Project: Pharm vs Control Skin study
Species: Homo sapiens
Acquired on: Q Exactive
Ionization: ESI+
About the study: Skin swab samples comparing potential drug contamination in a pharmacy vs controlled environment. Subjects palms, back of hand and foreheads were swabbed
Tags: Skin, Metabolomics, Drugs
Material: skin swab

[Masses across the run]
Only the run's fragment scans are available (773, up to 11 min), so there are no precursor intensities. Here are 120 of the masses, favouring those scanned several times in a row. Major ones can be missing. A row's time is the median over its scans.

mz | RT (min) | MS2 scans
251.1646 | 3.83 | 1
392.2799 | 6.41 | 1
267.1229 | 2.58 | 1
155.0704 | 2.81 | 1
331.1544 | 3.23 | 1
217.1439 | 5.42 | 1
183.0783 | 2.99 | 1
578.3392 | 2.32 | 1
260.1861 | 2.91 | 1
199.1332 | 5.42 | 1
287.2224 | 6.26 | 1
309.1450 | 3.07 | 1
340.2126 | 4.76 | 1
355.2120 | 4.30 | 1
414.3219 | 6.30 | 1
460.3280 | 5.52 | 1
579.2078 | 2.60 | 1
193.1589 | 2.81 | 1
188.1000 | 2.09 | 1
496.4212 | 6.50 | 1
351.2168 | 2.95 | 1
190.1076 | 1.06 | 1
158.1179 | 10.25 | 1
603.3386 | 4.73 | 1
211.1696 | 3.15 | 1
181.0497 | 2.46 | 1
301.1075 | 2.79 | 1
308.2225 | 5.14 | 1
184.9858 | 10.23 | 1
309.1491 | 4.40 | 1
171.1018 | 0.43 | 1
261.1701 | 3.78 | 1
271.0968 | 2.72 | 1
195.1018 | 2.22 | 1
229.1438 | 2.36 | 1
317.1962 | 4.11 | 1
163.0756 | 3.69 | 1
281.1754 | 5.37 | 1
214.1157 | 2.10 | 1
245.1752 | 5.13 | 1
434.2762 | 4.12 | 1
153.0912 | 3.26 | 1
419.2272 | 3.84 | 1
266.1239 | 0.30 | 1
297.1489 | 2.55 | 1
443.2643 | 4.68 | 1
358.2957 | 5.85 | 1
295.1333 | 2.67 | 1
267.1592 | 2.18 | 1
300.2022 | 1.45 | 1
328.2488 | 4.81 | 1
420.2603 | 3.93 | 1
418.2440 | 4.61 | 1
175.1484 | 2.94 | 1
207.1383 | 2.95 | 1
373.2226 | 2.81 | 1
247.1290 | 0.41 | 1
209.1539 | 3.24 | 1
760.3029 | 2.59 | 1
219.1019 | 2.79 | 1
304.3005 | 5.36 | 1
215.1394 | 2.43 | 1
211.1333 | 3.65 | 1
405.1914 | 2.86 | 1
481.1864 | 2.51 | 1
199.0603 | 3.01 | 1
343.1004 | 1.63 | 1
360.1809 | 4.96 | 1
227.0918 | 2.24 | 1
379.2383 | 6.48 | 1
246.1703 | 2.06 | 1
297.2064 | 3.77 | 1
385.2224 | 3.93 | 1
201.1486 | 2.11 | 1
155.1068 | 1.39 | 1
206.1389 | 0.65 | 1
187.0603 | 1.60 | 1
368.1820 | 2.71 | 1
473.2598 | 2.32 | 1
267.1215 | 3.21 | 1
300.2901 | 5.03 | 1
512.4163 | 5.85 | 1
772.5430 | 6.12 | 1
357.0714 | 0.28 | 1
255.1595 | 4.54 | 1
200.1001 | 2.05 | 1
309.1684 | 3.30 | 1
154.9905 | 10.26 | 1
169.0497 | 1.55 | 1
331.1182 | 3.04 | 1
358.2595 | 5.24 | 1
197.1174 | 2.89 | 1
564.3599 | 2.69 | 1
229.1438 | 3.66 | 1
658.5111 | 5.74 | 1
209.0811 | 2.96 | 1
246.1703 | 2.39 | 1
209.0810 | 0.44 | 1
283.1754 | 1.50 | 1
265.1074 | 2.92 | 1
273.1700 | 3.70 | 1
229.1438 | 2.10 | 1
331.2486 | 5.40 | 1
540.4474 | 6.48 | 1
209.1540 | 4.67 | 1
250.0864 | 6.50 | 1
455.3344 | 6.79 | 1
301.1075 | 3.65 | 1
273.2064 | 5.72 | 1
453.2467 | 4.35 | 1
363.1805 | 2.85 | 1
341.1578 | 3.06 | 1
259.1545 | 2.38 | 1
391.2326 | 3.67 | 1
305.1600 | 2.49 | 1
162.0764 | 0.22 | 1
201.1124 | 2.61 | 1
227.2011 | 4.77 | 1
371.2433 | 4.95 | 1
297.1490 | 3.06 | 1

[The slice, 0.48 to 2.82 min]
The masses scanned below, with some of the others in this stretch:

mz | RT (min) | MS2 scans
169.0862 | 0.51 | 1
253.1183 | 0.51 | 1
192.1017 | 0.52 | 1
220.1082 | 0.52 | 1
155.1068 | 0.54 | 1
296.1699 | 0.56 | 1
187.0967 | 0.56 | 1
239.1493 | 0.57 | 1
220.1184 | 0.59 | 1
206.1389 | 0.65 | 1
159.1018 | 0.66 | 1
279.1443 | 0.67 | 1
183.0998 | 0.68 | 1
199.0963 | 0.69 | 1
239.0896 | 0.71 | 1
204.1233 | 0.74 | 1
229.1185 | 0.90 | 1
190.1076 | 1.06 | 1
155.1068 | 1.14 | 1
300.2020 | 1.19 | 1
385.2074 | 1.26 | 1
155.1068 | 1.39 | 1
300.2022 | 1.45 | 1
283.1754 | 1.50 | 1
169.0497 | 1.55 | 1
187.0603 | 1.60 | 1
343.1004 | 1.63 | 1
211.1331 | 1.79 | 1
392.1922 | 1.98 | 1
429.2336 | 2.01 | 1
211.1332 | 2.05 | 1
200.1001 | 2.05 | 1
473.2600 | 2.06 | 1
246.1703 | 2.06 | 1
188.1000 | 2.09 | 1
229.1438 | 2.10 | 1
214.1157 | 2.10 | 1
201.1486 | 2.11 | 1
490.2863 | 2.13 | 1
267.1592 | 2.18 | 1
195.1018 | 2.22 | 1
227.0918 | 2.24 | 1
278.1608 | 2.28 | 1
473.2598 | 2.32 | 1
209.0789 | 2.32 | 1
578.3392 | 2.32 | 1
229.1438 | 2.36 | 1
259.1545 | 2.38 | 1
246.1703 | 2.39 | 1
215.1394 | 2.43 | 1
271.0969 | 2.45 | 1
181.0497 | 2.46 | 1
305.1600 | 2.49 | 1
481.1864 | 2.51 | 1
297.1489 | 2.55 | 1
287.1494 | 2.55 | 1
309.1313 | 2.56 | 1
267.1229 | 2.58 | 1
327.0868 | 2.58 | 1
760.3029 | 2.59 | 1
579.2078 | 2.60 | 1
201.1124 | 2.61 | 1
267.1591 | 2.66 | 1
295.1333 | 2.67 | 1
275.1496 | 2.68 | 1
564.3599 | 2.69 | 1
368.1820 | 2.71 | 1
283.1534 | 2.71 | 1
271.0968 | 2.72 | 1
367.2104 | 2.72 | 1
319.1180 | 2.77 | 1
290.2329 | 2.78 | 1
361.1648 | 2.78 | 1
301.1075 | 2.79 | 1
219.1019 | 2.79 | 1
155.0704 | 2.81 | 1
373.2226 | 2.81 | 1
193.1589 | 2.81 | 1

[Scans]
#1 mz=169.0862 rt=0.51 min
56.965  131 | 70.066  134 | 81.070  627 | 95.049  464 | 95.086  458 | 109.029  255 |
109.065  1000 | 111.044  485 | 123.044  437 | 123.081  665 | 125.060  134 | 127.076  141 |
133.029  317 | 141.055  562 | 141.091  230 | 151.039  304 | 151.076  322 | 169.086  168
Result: Precursor ion composition C9H13O3+; no structure assigned.
Fragment ions:
  81.070 C6H9+ (C3H4O3 lost)
  95.049 C6H7O+ (C3H6O2 lost)
  95.086 C7H11+ (C2H2O3 lost)
  109.029 C6H5O2+ (C3H8O lost)
  109.065 C7H9O+ (C2H4O2 lost)
  111.044 C6H7O2+ (C3H6O lost)
  123.044 C7H7O2+ (C2H6O lost)
  123.081 C8H11O+ (CH2O2 lost)
  125.060 C7H9O2+ (C2H4O lost)
  127.076 C7H11O2+ (C2H2O lost)
  141.055 C7H9O3+ (C2H4 lost)
  141.091 C8H13O2+ (CO lost)
  151.076 C9H11O2+ (H2O lost)
  169.086 precursor

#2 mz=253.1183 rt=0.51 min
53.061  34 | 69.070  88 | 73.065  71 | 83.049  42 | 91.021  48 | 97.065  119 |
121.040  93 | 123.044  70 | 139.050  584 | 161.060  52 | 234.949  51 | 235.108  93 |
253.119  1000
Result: Likely formula C12H16N2O4 ([M+H]+, ion C12H17N2O4+).
Fragment ions:
  69.070 C5H9+
  73.065 C4H9O+
  83.049 C5H7O+
  97.065 C6H9O+
  121.040 C6H5N2O+
  123.044 C7H7O2+
  139.050 C6H7N2O2+
  161.060 C10H9O2+ (C2H8N2O2 lost)
  235.108 C12H15N2O3+ (H2O lost)
  253.119 precursor

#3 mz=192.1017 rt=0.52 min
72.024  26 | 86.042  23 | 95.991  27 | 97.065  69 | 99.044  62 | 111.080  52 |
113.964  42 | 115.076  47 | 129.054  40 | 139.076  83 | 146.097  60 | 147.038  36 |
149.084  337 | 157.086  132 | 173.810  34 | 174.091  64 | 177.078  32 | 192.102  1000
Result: The ion is C11H14NO2+.
Fragment ions:
  97.065 C6H9O+ (C5H5NO lost)
  99.044 C5H7O2+ (C6H7N lost)
  111.080 C7H11O+ (C4H3NO lost)
  115.076 C6H11O2+ (C5H3N lost)
  139.076 C8H11O2+ (C3H3N lost)
  146.097 C10H12N+ (CH2O2 lost)
  149.084 C9H11NO+•
  174.091 C11H12NO+ (H2O lost)
  192.102 precursor

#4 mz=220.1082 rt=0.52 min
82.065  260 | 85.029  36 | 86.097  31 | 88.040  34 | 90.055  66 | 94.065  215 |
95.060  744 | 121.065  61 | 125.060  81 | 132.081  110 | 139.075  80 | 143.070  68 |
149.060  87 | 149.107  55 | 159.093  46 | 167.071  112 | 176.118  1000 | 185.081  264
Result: Likely formula C11H13N3O2 ([M+H]+, ion C11H14N3O2+).
Fragment ions:
  82.065 C5H8N+
  90.055 C3H8NO2+
  94.065 C6H8N+
  95.060 C5H7N2+
  121.065 C8H9O+ (C3H5N3O lost)
  125.060 C7H9O2+ (C4H5N3 lost)
  132.081 C9H10N+ (C2H4N2O2 lost)
  139.075 C8H11O2+ (C3H3N3 lost)
  149.060 C9H9O2+ (C2H5N3 lost)
  149.107 C9H13N2+ (C2HNO2 lost)
  159.093 C10H11N2+ (CH3NO2 lost)
  176.118 C10H14N3+ (CO2 lost)

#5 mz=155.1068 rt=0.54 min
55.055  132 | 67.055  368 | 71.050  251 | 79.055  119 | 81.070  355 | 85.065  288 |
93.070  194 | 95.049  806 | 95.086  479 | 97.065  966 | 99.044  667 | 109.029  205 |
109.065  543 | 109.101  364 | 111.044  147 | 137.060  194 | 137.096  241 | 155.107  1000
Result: Likely formula C9H14O2 ([M+H]+, ion C9H15O2+).
Fragment ions:
  55.055 C4H7+
  67.055 C5H7+ (C4H8O2 lost)
  71.050 C4H7O+ (C5H8O lost)
  79.055 C6H7+ (C3H8O2 lost)
  81.070 C6H9+ (C3H6O2 lost)
  85.065 C5H9O+ (C4H6O lost)
  93.070 C7H9+ (C2H6O2 lost)
  95.049 C6H7O+ (C3H8O lost)
  95.086 C7H11+ (C2H4O2 lost)
  97.065 C6H9O+ (C3H6O lost)
  99.044 C5H7O2+ (C4H8 lost)
  109.065 C7H9O+ (C2H6O lost)
  109.101 C8H13+ (CH2O2 lost)
  111.044 C6H7O2+ (C3H8 lost)
  137.096 C9H13O+ (H2O lost)
  155.107 precursor

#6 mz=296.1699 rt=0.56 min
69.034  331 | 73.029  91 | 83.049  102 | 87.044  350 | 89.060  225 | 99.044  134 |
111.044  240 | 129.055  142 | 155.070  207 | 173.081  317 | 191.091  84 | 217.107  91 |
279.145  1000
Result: Formula candidates: C12H26NO7+ 0.77. Top candidate: [M+NH4]+ of C12H22O7. If C12H26NO7+: peaks explained: 279.145 C12H23O7+, 217.107 C10H17O5+, 191.091 C8H15O5+, 155.070 C8H11O3+, 129.055 C6H9O3+, 111.044 C6H7O2+, 99.044 C5H7O2+, 89.060 C4H9O2+, 87.044 C4H7O2+, 83.049 C5H7O+, 73.029 C3H5O2+, 69.034 C4H5O+.

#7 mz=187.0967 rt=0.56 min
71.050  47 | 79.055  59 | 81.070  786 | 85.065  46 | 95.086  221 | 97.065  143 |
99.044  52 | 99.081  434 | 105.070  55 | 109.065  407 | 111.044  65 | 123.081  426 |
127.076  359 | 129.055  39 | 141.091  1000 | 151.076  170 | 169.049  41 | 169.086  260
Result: Likely formula C9H14O4 ([M+H]+, ion C9H15O4+).
Fragment ions:
  71.050 C4H7O+
  79.055 C6H7+
  81.070 C6H9+
  85.065 C5H9O+
  95.086 C7H11+ (C2H4O4 lost)
  97.065 C6H9O+ (C3H6O3 lost)
  99.044 C5H7O2+ (C4H8O2 lost)
  99.081 C6H11O+ (C3H4O3 lost)
  105.070 C8H9+
  109.065 C7H9O+ (C2H6O3 lost)
  111.044 C6H7O2+ (C3H8O2 lost)
  123.081 C8H11O+ (CH2O2 + H2O lost)
  127.076 C7H11O2+ (C2H4O2 lost)
  141.091 C8H13O2+ (CH2O2 lost)
  151.076 C9H11O2+ (2 H2O lost)
  169.086 C9H13O3+ (H2O lost)

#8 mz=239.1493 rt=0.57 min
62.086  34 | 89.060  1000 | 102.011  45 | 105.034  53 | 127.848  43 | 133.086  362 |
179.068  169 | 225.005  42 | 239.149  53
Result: [M+H]+ of C10H22O6; best candidate, uncertain: pentaethylene glycol, OCCOCCOCCOCCOCCO.
Structure candidates for C10H22O6 [M+H]+, most likely first:
  pentaethylene glycol, OCCOCCOCCOCCOCCO (0.57)
  other (0.43)
Fragment ions:
  89.060 C4H9O2+
  105.034 C7H5O+
  133.086 C6H13O3+
  239.149 precursor

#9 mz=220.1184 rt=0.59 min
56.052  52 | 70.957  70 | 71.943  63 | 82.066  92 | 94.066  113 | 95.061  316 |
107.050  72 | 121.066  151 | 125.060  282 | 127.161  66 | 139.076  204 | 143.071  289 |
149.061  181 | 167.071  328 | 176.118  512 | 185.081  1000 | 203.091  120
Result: Likely formula C9H14O5 ([M+NH4]+, ion C9H18NO5+).
Structure candidates for C9H14O5 [M+NH4]+, most likely first:
  O=C(O)CCC1CCC(CC(=O)O)O1 (in silico) (0.12)
  other (0.88)
Fragment ions:
  107.050 C7H7O+
  121.066 C8H9O+
  125.060 C7H9O2+
  139.076 C8H11O2+
  143.071 C7H11O3+ (C2H7NO2 lost)
  149.061 C9H9O2+
  167.071 C9H11O3+ (2 H2O + NH3 lost)
  185.081 C9H13O4+ (H2O + NH3 lost)
  203.091 C9H15O5+ (NH3 lost)

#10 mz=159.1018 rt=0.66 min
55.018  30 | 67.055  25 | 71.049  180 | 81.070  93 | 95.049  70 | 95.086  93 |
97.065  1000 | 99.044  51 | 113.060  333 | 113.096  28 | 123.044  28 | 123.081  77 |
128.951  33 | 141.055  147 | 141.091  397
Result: Likely formula C8H14O3 ([M+H]+, ion C8H15O3+). A better scan would help confirm this.
Structure candidates for C8H14O3 [M+H]+, most likely first:
  7-keto-n-caprylic acid, CC(=O)CCCCCC(=O)O (0.09)
  3-(oxan-3-yl)propanoic acid, O=C(O)CCC1CCCOC1 (0.06)
  2-(2,5-dimethyloxolan-3-yl)acetic acid, CC1CC(CC(=O)O)C(C)O1 (0.04)
  other (0.81)
Fragment ions:
  71.049 C4H7O+ (C4H8O2 lost)
  81.070 C6H9+ (C2H6O3 lost)
  95.049 C6H7O+
  95.086 C7H11+ (CH2O2 + H2O lost)
  97.065 C6H9O+ (C2H6O2 lost)
  99.044 C5H7O2+ (C3H8O lost)
  113.060 C6H9O2+ (C2H6O lost)
  123.081 C8H11O+ (2 H2O lost)
  141.091 C8H13O2+ (H2O lost)

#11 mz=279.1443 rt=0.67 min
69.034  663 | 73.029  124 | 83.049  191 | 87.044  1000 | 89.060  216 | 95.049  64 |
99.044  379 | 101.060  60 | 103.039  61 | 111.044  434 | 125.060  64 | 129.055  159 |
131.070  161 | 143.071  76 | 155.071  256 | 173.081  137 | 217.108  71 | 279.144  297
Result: Likely formula C12H22O7 ([M+H]+, ion C12H23O7+).
Structure candidates for C12H22O7 [M+H]+, most likely first:
  OCCOCCOC1COC2C(OCCO)COC12 (in silico) (0.11)
  OCCOCCOCCOC1COC2C(O)COC12 (0.09)
  OCCOCCOC=COC=COCCOCCO (0.07)
  other (0.73)
Fragment ions:
  69.034 C4H5O+
  73.029 C3H5O2+
  83.049 C5H7O+
  87.044 C4H7O2+
  89.060 C4H9O2+
  95.049 C6H7O+
  99.044 C5H7O2+
  101.060 C5H9O2+
  103.039 C4H7O3+
  111.044 C6H7O2+
  125.060 C7H9O2+
  129.055 C6H9O3+
  131.070 C6H11O3+
  143.071 C7H11O3+
  173.081 C8H13O4+
  217.108 C10H17O5+ (C2H6O2 lost)
  279.144 precursor

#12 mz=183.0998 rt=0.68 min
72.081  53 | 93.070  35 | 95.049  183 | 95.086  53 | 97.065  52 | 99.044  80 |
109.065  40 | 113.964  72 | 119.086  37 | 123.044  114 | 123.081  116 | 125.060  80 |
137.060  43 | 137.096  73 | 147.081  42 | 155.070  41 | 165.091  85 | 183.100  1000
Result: Ion formula probably C6H11N6O+. A better scan would help confirm this.

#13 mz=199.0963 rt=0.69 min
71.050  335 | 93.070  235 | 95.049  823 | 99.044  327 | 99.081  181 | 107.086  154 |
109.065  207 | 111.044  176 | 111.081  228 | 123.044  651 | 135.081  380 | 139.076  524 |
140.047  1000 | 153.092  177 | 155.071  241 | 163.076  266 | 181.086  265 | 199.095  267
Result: The ion is C10H15O4+. A better scan would help confirm this.
Fragment ions:
  71.050 C4H7O+
  93.070 C7H9+
  95.049 C6H7O+
  99.044 C5H7O2+
  99.081 C6H11O+
  107.086 C8H11+ (C2H4O4 lost)
  109.065 C7H9O+ (C3H6O3 lost)
  111.044 C6H7O2+ (C4H8O2 lost)
  111.081 C7H11O+ (C3H4O3 lost)
  123.044 C7H7O2+ (C3H8O2 lost)
  135.081 C9H11O+ (CH2O2 + H2O lost)
  139.076 C8H11O2+ (C2H4O2 lost)
  140.047 C7H8O3+•
  153.092 C9H13O2+ (CH2O2 lost)
  155.071 C8H11O3+ (C2H4O lost)
  163.076 C10H11O2+ (2 H2O lost)
  181.086 C10H13O3+ (H2O lost)
  199.095 precursor

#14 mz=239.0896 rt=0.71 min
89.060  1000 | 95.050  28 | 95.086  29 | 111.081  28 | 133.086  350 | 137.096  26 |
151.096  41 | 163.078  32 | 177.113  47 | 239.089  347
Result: Ion formula probably C10H16NaO5+. A better scan would help confirm this.
Fragment ions:
  89.060 C4H9O2+
  133.086 C6H13O3+
  151.096 C6H15O4+ (C4HNaO lost)
  239.089 precursor

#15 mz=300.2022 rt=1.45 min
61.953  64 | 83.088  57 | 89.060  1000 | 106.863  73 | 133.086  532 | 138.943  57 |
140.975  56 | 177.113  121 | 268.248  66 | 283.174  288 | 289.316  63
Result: The ion is C12H30NO7+. This ion alone may not settle the call.
Fragment ions:
  89.060 C4H9O2+
  133.086 C6H13O3+

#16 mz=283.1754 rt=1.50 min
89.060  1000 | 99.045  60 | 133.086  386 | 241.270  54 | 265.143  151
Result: Likely Hexaethylene glycol, OCCOCCOCCOCCOCCOCCO or a close isomer (C12H26O7, [M+H]+). Class: Organooxygen compounds.
Structure candidates for C12H26O7 [M+H]+, most likely first:
  Hexaethylene glycol, OCCOCCOCCOCCOCCOCCO (0.48)
  other (0.52)
Fragment ions:
  89.060 C4H9O2+
  99.045 C5H7O2+
  133.086 C6H13O3+

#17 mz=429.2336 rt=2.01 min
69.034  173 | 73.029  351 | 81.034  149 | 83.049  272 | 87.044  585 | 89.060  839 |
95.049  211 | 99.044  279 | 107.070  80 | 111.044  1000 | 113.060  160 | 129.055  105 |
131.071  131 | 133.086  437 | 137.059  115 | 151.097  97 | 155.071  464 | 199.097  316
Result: Likely formula C18H36O11 ([M+H]+, ion C18H37O11+). Class: Organooxygen compounds.
Fragment ions:
  69.034 C4H5O+
  73.029 C3H5O2+
  81.034 C5H5O+
  83.049 C5H7O+
  87.044 C4H7O2+
  89.060 C4H9O2+
  95.049 C6H7O+
  99.044 C5H7O2+
  107.070 C4H11O3+
  111.044 C6H7O2+
  113.060 C6H9O2+
  129.055 C6H9O3+
  131.071 C6H11O3+
  133.086 C6H13O3+
  137.059 C8H9O2+
  151.097 C6H15O4+
  155.071 C8H11O3+
  199.097 C10H15O4+

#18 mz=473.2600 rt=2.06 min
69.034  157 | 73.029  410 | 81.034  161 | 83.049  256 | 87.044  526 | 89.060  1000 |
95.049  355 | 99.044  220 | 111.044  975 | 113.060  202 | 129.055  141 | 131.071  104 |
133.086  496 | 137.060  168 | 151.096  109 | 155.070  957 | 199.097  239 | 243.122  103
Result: Likely formula C20H40O12 ([M+H]+, ion C20H41O12+). Class: Organooxygen compounds.
Fragment ions:
  69.034 C4H5O+
  73.029 C3H5O2+
  81.034 C5H5O+
  83.049 C5H7O+
  87.044 C4H7O2+
  89.060 C4H9O2+
  95.049 C6H7O+
  99.044 C5H7O2+
  111.044 C6H7O2+
  113.060 C6H9O2+
  129.055 C6H9O3+
  131.071 C6H11O3+
  133.086 C6H13O3+
  137.060 C8H9O2+
  151.096 C6H15O4+
  155.070 C8H11O3+
  199.097 C10H15O4+
  243.122 C12H19O5+

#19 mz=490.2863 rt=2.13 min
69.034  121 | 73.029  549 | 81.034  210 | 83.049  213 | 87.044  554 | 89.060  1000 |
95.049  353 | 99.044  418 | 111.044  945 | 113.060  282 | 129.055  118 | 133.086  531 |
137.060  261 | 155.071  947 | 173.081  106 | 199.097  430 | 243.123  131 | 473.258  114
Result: Appears at about the same time as scan 18, and the two masses fit one molecule, C20H40O12, as [M+H]+ there and [M+NH4]+ here. The ion is then C20H44NO12+.
Fragment ions:
  69.034 C4H5O+
  73.029 C3H5O2+
  81.034 C5H5O+
  83.049 C5H7O+
  87.044 C4H7O2+
  89.060 C4H9O2+
  95.049 C6H7O+
  99.044 C5H7O2+
  111.044 C6H7O2+
  113.060 C6H9O2+
  129.055 C6H9O3+
  133.086 C6H13O3+
  137.060 C8H9O2+
  155.071 C8H11O3+
  173.081 C8H13O4+
  199.097 C10H15O4+
  243.123 C12H19O5+

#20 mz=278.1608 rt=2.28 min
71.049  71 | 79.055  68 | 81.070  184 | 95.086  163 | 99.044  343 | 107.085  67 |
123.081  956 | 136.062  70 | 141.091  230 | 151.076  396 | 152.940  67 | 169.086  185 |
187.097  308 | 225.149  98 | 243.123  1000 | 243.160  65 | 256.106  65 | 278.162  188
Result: Likely formula C12H20O6 ([M+NH4]+, ion C12H24NO6+).
Fragment ions:
  71.049 C4H7O+
  79.055 C6H7+
  81.070 C6H9+
  95.086 C7H11+
  99.044 C5H7O2+
  123.081 C8H11O+
  141.091 C8H13O2+
  151.076 C9H11O2+
  169.086 C9H13O3+
  187.097 C9H15O4+ (C3H9NO2 lost)
  243.123 C12H19O5+ (H2O + NH3 lost)
  278.162 precursor

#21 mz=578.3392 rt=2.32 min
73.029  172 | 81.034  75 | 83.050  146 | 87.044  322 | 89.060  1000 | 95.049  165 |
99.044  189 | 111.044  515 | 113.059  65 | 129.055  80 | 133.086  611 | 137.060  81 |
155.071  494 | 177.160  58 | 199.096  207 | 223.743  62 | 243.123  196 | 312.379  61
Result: Likely formula C24H48O14 ([M+NH4]+, ion C24H52NO14+). Class: Organooxygen compounds.
Fragment ions:
  73.029 C3H5O2+
  81.034 C5H5O+
  83.050 C5H7O+
  87.044 C4H7O2+
  89.060 C4H9O2+
  95.049 C6H7O+
  99.044 C5H7O2+
  111.044 C6H7O2+
  113.059 C6H9O2+
  129.055 C6H9O3+
  133.086 C6H13O3+
  137.060 C8H9O2+
  155.071 C8H11O3+
  199.096 C10H15O4+
  243.123 C12H19O5+

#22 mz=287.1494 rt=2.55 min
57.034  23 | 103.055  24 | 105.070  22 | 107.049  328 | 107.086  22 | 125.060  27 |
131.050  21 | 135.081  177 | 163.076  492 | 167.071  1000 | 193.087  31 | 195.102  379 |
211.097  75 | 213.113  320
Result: [M+H]+ of C14H22O6; best candidate, uncertain: COc1cc(CCCO)cc(OC)c1OC(CO)CO. Class: Benzene and substituted derivatives.
Structure candidates for C14H22O6 [M+H]+, most likely first:
  COc1cc(CCCO)cc(OC)c1OC(CO)CO (0.68)
  other (0.32)
Fragment ions:
  107.049 C7H7O+
  135.081 C9H11O+
  167.071 C9H11O3+
  195.102 C11H15O3+ (C3H8O3 lost)
  211.097 C11H15O4+ (C3H8O2 lost)
  213.113 C11H17O4+ (C3H6O2 lost)

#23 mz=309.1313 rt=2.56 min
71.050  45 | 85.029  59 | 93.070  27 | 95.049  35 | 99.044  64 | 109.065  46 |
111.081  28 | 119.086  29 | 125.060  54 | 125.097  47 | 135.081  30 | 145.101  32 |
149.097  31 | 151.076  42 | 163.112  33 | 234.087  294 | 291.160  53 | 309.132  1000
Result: Elutes with scan 22, and the two masses fit one molecule, C14H22O6, as [M+H]+ there and [M+Na]+ here. That would make the ion C14H22NaO6+.
Structure candidates for C14H22O6 [M+Na]+, most likely first:
  COc1cc(CCCO)cc(OC)c1OC(CO)CO (0.52)
  other (0.48)
Fragment ions:
  71.050 C4H7O+
  85.029 C4H5O2+
  93.070 C7H9+
  95.049 C6H7O+
  99.044 C5H7O2+
  109.065 C7H9O+
  111.081 C7H11O+
  119.086 C9H11+
  125.060 C7H9O2+
  125.097 C8H13O+
  135.081 C9H11O+
  145.101 C11H13+
  149.097 C10H13O+
  151.076 C9H11O2+
  163.112 C11H15O+
  234.087 C11H15NaO4+•
  309.132 precursor

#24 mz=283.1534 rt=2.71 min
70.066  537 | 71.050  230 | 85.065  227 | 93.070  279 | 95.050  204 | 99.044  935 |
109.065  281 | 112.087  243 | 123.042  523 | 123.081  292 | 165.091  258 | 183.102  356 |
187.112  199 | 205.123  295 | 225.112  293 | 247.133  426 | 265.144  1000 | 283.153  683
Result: Precursor loses H2O to 265.144, 2 H2O to 247.133. Low-mass fragments fit 123.081 C8H11O+, 112.087 C5H10N3+, 109.065 C7H9O+, 99.044 C5H7O2+, 95.050 C6H7O+, 93.070 C7H9+, 85.065 C5H9O+, 71.050 C4H7O+, 70.066 C4H8N+.

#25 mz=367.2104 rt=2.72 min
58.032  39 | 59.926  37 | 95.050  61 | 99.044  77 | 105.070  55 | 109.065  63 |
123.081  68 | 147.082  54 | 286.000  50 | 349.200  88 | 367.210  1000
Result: Likely formula C18H32O6 ([M+Na]+, ion C18H32NaO6+). A better scan would help confirm this.
Fragment ions:
  95.050 C6H7O+
  99.044 C5H7O2+
  105.070 C8H9+
  109.065 C7H9O+
  123.081 C8H11O+
  349.200 C18H30NaO5+ (H2O lost)
  367.210 precursor

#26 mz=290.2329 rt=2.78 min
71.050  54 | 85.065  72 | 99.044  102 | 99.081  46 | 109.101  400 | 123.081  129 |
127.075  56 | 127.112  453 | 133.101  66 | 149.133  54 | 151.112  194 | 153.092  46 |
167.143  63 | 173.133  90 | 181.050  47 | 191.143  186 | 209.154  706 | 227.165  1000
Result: Likely formula C15H28O4 ([M+NH4]+, ion C15H32NO4+).
Fragment ions:
  71.050 C4H7O+
  85.065 C5H9O+
  99.044 C5H7O2+
  99.081 C6H11O+
  109.101 C8H13+
  123.081 C8H11O+
  127.075 C7H11O2+
  127.112 C8H15O+
  133.101 C10H13+
  149.133 C11H17+
  151.112 C10H15O+
  153.092 C9H13O2+
  173.133 C13H17+
  191.143 C13H19O+
  209.154 C13H21O2+
  227.165 C13H23O3+

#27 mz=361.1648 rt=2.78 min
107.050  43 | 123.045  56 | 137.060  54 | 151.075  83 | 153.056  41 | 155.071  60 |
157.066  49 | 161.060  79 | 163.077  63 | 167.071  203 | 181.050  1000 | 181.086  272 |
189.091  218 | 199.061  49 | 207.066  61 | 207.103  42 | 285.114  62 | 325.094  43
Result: Likely formula C20H24O6 ([M+H]+, ion C20H25O6+).
Fragment ions:
  107.050 C7H7O+
  123.045 C7H7O2+
  137.060 C8H9O2+
  151.075 C9H11O2+
  153.056 C8H9O3+
  155.071 C8H11O3+
  157.066 C11H9O+
  161.060 C10H9O2+
  167.071 C9H11O3+
  181.050 C9H9O4+
  181.086 C10H13O3+
  189.091 C12H13O2+
  199.061 C9H11O5+
  207.066 C11H11O4+
  207.103 C12H15O3+
  285.114 C17H17O4+ (C3H8O2 lost)

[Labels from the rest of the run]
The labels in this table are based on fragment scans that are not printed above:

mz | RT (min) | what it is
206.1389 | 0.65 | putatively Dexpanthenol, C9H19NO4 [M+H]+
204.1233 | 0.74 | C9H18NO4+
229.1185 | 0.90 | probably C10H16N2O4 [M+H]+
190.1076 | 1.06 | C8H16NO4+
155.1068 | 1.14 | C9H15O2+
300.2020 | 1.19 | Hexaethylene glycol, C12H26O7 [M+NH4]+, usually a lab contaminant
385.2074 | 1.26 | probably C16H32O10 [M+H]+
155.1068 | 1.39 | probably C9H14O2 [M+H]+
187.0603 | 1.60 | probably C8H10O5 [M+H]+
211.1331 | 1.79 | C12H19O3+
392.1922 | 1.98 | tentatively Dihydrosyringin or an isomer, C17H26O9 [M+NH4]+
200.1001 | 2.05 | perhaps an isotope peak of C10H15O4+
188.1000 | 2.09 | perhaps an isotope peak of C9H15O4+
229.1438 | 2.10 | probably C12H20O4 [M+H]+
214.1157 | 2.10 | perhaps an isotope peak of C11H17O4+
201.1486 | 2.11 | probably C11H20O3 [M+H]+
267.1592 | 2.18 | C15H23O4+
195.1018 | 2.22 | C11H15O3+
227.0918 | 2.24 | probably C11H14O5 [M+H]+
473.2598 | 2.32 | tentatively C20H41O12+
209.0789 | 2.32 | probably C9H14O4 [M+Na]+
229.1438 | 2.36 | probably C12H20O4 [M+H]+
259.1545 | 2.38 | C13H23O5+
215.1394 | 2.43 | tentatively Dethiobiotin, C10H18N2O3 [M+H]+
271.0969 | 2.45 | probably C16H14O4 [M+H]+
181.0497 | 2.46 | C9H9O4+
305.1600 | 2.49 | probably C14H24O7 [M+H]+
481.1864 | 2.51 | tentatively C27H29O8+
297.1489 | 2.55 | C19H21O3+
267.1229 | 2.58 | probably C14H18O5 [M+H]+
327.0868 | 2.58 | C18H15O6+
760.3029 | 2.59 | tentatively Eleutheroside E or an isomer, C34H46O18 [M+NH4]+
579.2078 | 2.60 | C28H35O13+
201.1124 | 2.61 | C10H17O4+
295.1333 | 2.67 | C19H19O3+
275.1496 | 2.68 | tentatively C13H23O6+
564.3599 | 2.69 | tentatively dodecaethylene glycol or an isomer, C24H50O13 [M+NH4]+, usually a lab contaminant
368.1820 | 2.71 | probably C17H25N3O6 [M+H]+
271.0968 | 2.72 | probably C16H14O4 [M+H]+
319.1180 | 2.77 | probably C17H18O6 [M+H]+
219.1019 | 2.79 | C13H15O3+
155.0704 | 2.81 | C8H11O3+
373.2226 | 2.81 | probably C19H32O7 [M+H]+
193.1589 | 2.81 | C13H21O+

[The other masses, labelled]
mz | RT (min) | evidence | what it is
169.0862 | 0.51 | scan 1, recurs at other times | C9H13O3+ (perhaps background, or a peak's tail)
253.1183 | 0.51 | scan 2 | probably C12H16N2O4 [M+H]+
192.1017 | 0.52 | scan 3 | C11H14NO2+
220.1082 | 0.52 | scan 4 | probably C11H13N3O2 [M+H]+
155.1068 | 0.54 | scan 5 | probably C9H14O2 [M+H]+
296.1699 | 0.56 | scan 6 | no label
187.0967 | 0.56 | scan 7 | probably C9H14O4 [M+H]+
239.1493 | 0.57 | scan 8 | tentatively pentaethylene glycol, C10H22O6 [M+H]+, usually a lab contaminant
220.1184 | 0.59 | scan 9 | probably C9H14O5 [M+NH4]+
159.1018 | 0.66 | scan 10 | probably C8H14O3 [M+H]+
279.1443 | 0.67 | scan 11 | probably C12H22O7 [M+H]+
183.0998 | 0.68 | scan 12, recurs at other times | tentatively C6H11N6O+ (perhaps background, or a peak's tail)
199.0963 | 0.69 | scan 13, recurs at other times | probably C10H15O4+ (perhaps background, or a peak's tail)
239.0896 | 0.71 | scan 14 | tentatively C10H16NaO5+
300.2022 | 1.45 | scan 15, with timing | probably [M+NH4]+ of the molecule that gives 283.1754 (likely Hexaethylene glycol or an isomer), usually a lab contaminant
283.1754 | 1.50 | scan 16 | likely Hexaethylene glycol or an isomer, C12H26O7 [M+H]+, usually a lab contaminant
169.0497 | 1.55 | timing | probably [M+H-H2O]+ of the molecule that gives 187.0603 (C8H10O5)
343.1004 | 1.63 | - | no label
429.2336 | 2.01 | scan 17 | probably C18H36O11 [M+H]+
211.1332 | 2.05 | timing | probably [M+H-H2O]+ of the molecule that gives 229.1438 (C12H20O4)
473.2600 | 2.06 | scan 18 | probably C20H40O12 [M+H]+
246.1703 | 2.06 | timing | probably [M+NH4]+ of the molecule that gives 229.1438 (C12H20O4)
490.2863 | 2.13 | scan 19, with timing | probably [M+NH4]+ of the molecule that gives 473.2600 (C20H40O12)
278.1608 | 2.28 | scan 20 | probably C12H20O6 [M+NH4]+
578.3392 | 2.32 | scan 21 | probably C24H48O14 [M+NH4]+
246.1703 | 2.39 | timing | probably [M+NH4]+ of the molecule that gives 229.1438 (C12H20O4)
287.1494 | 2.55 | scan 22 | tentatively COc1cc(CCCO)cc(OC)c1OC(CO)CO, C14H22O6 [M+H]+
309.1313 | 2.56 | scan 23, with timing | probably [M+Na]+ of the molecule that gives 287.1494 (tentatively COc1cc(CCCO)cc(OC)c1OC(CO)CO)
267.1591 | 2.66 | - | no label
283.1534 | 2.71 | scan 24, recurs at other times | no label (perhaps background, or a peak's tail)
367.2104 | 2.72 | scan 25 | probably C18H32O6 [M+Na]+
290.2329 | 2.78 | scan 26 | probably C15H28O4 [M+NH4]+
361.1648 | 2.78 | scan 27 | probably C20H24O6 [M+H]+
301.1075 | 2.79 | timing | probably [M+H-H2O]+ of the molecule that gives 319.1180 (C17H18O6)

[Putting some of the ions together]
- At 1.50 min, 2 masses probably come from one molecule, likely Hexaethylene glycol or an isomer (C12H26O7), usually a lab contaminant: 283.1754 [M+H]+ and 300.2022 [M+NH4]+.
- At 1.60 min, 2 masses probably come from one molecule, C8H10O5: 187.0603 [M+H]+ and 169.0497 [M+H-H2O]+.
- At 2.06 min, 2 masses probably come from one molecule, C20H40O12: 473.2600 [M+H]+ and 490.2863 [M+NH4]+.
- At 2.10 min, 3 masses probably come from one molecule, C12H20O4: 229.1438 [M+H]+, 246.1703 [M+NH4]+ and 211.1332 [M+H-H2O]+.
- At 2.36 min, 2 masses probably come from one molecule, C12H20O4: 229.1438 [M+H]+ and 246.1703 [M+NH4]+.
- At 2.55 min, 2 masses probably come from one molecule, tentatively COc1cc(CCCO)cc(OC)c1OC(CO)CO (C14H22O6): 287.1494 [M+H]+ and 309.1313 [M+Na]+.
- At 2.77 min, 2 masses probably come from one molecule, C17H18O6: 319.1180 [M+H]+ and 301.1075 [M+H-H2O]+.